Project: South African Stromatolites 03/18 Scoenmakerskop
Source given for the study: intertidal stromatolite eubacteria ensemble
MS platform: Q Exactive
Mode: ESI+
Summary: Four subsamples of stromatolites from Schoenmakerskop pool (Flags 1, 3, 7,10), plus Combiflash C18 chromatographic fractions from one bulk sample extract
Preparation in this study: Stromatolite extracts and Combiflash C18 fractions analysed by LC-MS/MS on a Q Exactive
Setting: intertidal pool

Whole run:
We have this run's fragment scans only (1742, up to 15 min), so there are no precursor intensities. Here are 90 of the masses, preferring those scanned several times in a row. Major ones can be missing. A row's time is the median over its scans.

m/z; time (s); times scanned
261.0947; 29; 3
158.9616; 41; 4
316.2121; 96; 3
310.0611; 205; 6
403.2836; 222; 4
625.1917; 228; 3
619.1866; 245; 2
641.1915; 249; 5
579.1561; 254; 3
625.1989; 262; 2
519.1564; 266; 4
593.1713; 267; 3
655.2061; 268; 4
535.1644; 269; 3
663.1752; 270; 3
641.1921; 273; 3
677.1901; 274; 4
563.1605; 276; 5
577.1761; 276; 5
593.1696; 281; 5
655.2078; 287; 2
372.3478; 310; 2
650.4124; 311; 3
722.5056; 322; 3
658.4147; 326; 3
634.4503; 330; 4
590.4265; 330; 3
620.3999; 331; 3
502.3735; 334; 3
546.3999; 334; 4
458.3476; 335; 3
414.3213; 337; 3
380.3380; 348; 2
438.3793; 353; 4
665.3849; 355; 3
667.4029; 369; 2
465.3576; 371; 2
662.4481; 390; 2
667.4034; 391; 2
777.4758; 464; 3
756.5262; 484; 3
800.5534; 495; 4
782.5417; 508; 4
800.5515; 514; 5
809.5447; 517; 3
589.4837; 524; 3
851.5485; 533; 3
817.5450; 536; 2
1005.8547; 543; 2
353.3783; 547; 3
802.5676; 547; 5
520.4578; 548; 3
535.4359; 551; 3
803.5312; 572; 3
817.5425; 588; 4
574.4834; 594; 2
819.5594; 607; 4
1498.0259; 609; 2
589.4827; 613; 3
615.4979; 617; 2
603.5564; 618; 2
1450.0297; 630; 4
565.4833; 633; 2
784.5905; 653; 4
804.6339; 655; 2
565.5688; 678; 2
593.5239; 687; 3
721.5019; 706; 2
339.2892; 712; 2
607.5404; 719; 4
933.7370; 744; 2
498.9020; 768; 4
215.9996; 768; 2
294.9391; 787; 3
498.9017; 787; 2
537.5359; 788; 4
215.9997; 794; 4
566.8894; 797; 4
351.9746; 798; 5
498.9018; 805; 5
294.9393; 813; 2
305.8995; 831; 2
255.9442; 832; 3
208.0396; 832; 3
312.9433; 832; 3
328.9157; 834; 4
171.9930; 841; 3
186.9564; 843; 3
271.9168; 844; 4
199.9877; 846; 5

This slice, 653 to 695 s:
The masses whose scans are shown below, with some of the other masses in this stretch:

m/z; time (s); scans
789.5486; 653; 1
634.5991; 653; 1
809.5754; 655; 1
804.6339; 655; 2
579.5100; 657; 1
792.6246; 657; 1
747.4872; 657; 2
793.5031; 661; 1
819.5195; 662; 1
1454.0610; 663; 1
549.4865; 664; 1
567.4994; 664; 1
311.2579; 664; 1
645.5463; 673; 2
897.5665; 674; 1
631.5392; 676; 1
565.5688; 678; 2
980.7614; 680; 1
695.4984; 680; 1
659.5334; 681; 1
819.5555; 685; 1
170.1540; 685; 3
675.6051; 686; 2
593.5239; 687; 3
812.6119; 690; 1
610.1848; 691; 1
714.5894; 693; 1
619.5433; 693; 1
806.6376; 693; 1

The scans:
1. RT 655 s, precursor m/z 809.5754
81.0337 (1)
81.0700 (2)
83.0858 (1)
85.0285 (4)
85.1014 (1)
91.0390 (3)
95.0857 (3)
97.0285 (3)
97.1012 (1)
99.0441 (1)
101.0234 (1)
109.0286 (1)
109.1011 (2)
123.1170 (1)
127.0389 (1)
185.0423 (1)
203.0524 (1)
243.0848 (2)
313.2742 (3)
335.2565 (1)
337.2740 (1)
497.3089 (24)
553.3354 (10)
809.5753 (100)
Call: Ion formula probably C44H82NaO11+. Estimated probability 0.53.
Assigned peaks:
- 809.5753 = precursor
- 553.3354 = C28H50NaO9+
- 497.3089 = C25H46NaO8+
- 335.2565 = C19H36NaO3+
- 313.2742 = C19H37O3+
- 243.0848 = C9H16NaO6+
- 127.0389 = C6H7O3+
- 109.1011 = C8H13+
- 101.0234 = C4H5O3+
- 97.1012 = C7H13+
- 97.0285 = C5H5O2+
- 95.0857 = C7H11+
- 91.0390 = C3H7O3+
- 85.1014 = C6H13+
- 85.0285 = C4H5O2+
- 83.0858 = C6H11+
- 81.0700 = C6H9+

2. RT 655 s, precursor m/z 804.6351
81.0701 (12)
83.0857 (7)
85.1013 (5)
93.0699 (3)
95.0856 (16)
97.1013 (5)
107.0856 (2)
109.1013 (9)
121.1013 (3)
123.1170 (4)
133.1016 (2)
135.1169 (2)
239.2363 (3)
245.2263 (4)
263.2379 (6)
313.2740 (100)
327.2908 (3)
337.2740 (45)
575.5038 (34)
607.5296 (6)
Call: By mass alone: 109.1013 C8H13+, 95.0856 C7H11+, 85.1013 C6H13+, 83.0857 C6H11+, 81.0701 C6H9+. No confident formula. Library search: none.

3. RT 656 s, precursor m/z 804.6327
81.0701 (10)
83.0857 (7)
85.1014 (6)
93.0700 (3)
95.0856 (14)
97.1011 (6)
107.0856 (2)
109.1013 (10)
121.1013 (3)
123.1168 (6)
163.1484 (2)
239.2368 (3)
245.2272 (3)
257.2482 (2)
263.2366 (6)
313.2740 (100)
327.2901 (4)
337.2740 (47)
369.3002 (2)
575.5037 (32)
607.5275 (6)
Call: By mass alone: 123.1168 C9H15+, 109.1013 C8H13+, 97.1011 C7H13+, 95.0856 C7H11+, 85.1014 C6H13+, 83.0857 C6H11+, 81.0701 C6H9+. No confident formula. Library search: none.

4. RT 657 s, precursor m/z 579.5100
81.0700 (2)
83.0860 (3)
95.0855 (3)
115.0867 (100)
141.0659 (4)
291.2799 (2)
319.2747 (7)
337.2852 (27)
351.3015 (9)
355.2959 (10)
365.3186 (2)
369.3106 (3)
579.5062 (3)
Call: The ion is C35H67N2O4+. Estimated probability 0.97. Likely class: Carboxylic acids and derivatives.
Assigned peaks:
- 579.5062 = precursor
- 355.2959 = C20H39N2O3+
- 351.3015 = C21H39N2O2+
- 337.2852 = C20H37N2O2+
- 319.2747 = C20H35N2O+
- 141.0659 = C6H9N2O2+
- 115.0867 = C5H11N2O+

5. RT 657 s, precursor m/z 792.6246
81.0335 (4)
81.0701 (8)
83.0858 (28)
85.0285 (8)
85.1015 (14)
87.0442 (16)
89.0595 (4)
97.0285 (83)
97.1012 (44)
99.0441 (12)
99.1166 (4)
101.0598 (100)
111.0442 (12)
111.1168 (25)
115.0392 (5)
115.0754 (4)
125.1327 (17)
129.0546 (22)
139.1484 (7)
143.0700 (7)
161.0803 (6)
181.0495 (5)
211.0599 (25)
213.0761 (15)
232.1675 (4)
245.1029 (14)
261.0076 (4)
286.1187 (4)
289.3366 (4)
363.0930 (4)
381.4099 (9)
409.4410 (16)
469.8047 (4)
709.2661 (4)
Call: By mass alone: 139.1484 C10H19+, 129.0546 C6H9O3+, 125.1327 C9H17+, 111.1168 C8H15+, 111.0442 C6H7O2+, 101.0598 C5H9O2+, 99.0441 C5H7O2+, 97.1012 C7H13+, 97.0285 C5H5O2+, 87.0442 C4H7O2+, 85.1015 C6H13+, 85.0285 C4H5O2+, 83.0858 C6H11+, 81.0701 C6H9+. No confident formula. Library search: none.

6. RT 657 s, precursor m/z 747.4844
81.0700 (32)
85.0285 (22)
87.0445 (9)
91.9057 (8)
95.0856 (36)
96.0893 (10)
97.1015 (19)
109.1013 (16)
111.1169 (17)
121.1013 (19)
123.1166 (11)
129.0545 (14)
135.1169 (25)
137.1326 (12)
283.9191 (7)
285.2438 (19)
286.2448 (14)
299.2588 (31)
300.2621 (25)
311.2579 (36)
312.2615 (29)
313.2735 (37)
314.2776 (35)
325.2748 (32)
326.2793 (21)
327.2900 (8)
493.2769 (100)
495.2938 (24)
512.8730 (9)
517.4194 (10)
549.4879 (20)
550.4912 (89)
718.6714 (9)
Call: By mass alone: 137.1326 C10H17+, 135.1169 C10H15+, 129.0545 C6H9O3+, 123.1166 C9H15+, 121.1013 C9H13+, 111.1169 C8H15+, 109.1013 C8H13+, 97.1015 C7H13+, 95.0856 C7H11+, 87.0445 C4H7O2+, 85.0285 C4H5O2+, 81.0700 C6H9+. No confident formula. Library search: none.

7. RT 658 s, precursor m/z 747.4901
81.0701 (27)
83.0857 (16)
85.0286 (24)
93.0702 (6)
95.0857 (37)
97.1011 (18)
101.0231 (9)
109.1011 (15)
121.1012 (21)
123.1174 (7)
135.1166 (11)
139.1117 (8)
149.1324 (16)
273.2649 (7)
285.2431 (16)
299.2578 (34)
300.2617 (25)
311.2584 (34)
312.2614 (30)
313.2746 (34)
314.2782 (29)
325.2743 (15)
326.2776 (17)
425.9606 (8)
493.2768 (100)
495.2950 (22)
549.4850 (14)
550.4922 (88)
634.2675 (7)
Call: By mass alone: 149.1324 C11H17+, 139.1117 C9H15O+, 135.1166 C10H15+, 123.1174 C9H15+, 121.1012 C9H13+, 109.1011 C8H13+, 101.0231 C4H5O3+, 97.1011 C7H13+, 95.0857 C7H11+, 93.0702 C7H9+, 85.0286 C4H5O2+, 83.0857 C6H11+, 81.0701 C6H9+. No confident formula. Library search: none.

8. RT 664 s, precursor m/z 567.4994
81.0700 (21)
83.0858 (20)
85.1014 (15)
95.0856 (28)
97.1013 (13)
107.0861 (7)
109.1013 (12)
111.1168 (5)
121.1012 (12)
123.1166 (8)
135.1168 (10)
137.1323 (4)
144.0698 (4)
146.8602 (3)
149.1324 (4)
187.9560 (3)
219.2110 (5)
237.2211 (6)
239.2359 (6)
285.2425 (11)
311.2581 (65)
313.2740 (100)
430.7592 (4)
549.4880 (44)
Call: C35H67O5+; most likely C35H66O5 as [M+H]+. No structure assigned. Estimated probability 1.00.
Assigned peaks:
- 549.4880 = C35H65O4+ loss of H2O
- 313.2740 = C19H37O3+
- 311.2581 = C19H35O3+
- 285.2425 = C17H33O3+
- 237.2211 = C16H29O+
- 219.2110 = C16H27+
- 149.1324 = C11H17+
- 135.1168 = C10H15+
- 123.1166 = C9H15+
- 121.1012 = C9H13+
- 111.1168 = C8H15+
- 109.1013 = C8H13+
- 107.0861 = C8H11+
- 97.1013 = C7H13+
- 95.0856 = C7H11+
- 85.1014 = C6H13+
- 83.0858 = C6H11+
- 81.0700 = C6H9+

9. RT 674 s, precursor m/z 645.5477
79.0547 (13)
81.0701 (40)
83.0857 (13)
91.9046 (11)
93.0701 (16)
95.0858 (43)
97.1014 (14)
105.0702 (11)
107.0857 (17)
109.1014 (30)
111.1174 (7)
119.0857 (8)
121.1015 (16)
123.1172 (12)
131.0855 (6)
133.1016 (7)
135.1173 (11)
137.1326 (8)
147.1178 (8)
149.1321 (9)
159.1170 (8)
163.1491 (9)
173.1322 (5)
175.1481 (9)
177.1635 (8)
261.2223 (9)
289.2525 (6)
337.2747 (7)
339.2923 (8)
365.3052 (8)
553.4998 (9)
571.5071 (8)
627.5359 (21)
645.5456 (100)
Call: C41H73O5+; most likely C41H72O5 as [M+H]+. No structure assigned. Estimated probability 0.85.
Assigned peaks:
- 645.5456 = precursor
- 627.5359 = C41H71O4+ loss of H2O
- 571.5071 = C38H67O3+ loss of C3H6O2
- 553.4998 = C38H65O2+ loss of C3H8O3
- 365.3052 = C23H41O3+
- 337.2747 = C21H37O3+
- 289.2525 = C20H33O+
- 261.2223 = C18H29O+
- 177.1635 = C13H21+
- 175.1481 = C13H19+
- 173.1322 = C13H17+
- 163.1491 = C12H19+
- 159.1170 = C12H15+
- 149.1321 = C11H17+
- 147.1178 = C11H15+
- 137.1326 = C10H17+
- 135.1173 = C10H15+
- 133.1016 = C10H13+
- 131.0855 = C10H11+
- 123.1172 = C9H15+
- 121.1015 = C9H13+
- 119.0857 = C9H11+
- 111.1174 = C8H15+
- 109.1014 = C8H13+
- 107.0857 = C8H11+
- 105.0702 = C8H9+
- 97.1014 = C7H13+
- 95.0858 = C7H11+
- 93.0701 = C7H9+
- 83.0857 = C6H11+
- 81.0701 = C6H9+
- 79.0547 = C6H7+

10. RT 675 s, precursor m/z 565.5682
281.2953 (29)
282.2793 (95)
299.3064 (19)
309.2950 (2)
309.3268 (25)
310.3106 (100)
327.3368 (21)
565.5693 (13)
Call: Likely N-[2-(hexadecanoylamino)ethyl]octadecanamide, CCCCCCCCCCCCCCCCCC(=O)NCCNC(=O)CCCCCCCCCCCCCCC or a close isomer (C36H72N2O2, [M+H]+). Estimated probability 0.73. Likely class: Fatty Acyls.
Assigned peaks:
- 565.5693 = precursor
- 327.3368 = C20H43N2O+
- 310.3106 = C20H40NO+
- 309.3268 = C20H41N2+
- 299.3064 = C18H39N2O+
- 282.2793 = C18H36NO+
- 281.2953 = C18H37N2+

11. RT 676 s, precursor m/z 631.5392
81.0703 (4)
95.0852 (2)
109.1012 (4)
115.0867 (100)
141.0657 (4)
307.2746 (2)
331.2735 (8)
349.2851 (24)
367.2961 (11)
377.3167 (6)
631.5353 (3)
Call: By mass alone: 115.0867 C5H11N2O+. Formula candidates: C39H71N2O4+, score 0.15. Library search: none.

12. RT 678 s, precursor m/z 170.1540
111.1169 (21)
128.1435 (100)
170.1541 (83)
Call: C10H20NO+; most likely C10H19NO as [M+H]+. No structure assigned. Estimated probability 0.92.
Assigned peaks:
- 170.1541 = precursor
- 128.1435 = C8H18N+ loss of C2H2O
- 111.1169 = C8H15+ loss of C2H5NO

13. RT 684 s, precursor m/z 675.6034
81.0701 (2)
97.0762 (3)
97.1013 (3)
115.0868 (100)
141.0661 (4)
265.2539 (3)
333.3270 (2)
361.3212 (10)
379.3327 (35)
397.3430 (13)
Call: Ion formula probably C42H79N2O4+. Another ion of the same compound would help confirm this. Estimated probability 0.73.
Assigned peaks:
- 397.3430 = C23H45N2O3+
- 379.3327 = C23H43N2O2+
- 361.3212 = C23H41N2O+
- 115.0868 = C5H11N2O+

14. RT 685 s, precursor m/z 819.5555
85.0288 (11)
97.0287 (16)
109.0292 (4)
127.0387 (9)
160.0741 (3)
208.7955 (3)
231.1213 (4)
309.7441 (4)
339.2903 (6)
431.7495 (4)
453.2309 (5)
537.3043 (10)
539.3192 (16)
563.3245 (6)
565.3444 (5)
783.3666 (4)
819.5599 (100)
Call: By mass alone: 97.0287 C5H5O2+, 85.0288 C4H5O2+. No confident formula. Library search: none.

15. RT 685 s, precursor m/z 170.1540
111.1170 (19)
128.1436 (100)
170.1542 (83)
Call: C10H20NO+; most likely C10H19NO as [M+H]+. No structure assigned. Estimated probability 0.92.
Assigned peaks:
- 170.1542 = precursor
- 128.1436 = C8H18N+ loss of C2H2O
- 111.1170 = C8H15+ loss of C2H5NO

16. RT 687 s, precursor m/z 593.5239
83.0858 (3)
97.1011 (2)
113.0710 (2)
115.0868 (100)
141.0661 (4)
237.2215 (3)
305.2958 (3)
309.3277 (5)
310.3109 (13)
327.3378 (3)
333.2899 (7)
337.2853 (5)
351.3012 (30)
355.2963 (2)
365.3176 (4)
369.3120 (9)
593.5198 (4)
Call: By mass alone: 115.0868 C5H11N2O+. Formula candidates: C36H69N2O4+, score 0.27. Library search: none.

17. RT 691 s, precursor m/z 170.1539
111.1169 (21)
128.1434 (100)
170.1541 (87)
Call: C10H20NO+; most likely C10H19NO as [M+H]+. No structure assigned. Estimated probability 0.92.
Assigned peaks:
- 170.1541 = precursor
- 128.1434 = C8H18N+ loss of C2H2O
- 111.1169 = C8H15+ loss of C2H5NO

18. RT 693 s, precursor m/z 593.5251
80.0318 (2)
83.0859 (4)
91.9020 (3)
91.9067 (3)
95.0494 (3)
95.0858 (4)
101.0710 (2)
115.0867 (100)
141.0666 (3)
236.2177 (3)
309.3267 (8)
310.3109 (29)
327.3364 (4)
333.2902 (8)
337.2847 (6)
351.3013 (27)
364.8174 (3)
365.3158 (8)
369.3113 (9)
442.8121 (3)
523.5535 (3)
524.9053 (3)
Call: Ion formula probably C36H69N2O4+. Another ion of the same compound would help confirm this. Estimated probability 0.53.
Assigned peaks:
- 369.3113 = C21H41N2O3+
- 365.3158 = C22H41N2O2+
- 351.3013 = C21H39N2O2+
- 337.2847 = C20H37N2O2+
- 333.2902 = C21H37N2O+
- 310.3109 = C20H40NO+
- 309.3267 = C20H41N2+
- 115.0867 = C5H11N2O+

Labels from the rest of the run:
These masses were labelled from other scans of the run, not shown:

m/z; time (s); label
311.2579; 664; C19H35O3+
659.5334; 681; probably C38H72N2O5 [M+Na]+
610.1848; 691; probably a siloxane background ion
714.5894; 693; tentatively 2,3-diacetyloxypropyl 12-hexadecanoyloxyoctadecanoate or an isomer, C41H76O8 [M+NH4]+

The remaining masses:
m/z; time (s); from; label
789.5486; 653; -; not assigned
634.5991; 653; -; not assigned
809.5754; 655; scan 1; tentatively C44H82NaO11+
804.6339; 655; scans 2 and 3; not assigned
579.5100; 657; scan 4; C35H67N2O4+
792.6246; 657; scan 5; not assigned
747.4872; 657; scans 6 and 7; not assigned
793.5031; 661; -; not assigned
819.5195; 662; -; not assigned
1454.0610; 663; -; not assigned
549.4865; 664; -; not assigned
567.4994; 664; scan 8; probably C35H66O5 [M+H]+
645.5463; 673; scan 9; probably C41H72O5 [M+H]+
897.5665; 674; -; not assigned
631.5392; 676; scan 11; not assigned
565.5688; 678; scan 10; likely N-[2-(hexadecanoylamino)ethyl]octadecanamide or an isomer, C36H72N2O2 [M+H]+, usually a lab contaminant
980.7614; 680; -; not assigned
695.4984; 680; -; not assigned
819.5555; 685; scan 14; not assigned
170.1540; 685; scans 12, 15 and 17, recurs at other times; probably C10H19NO [M+H]+ (perhaps background, or a peak's tail)
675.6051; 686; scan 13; tentatively C42H79N2O4+
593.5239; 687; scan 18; tentatively C36H69N2O4+
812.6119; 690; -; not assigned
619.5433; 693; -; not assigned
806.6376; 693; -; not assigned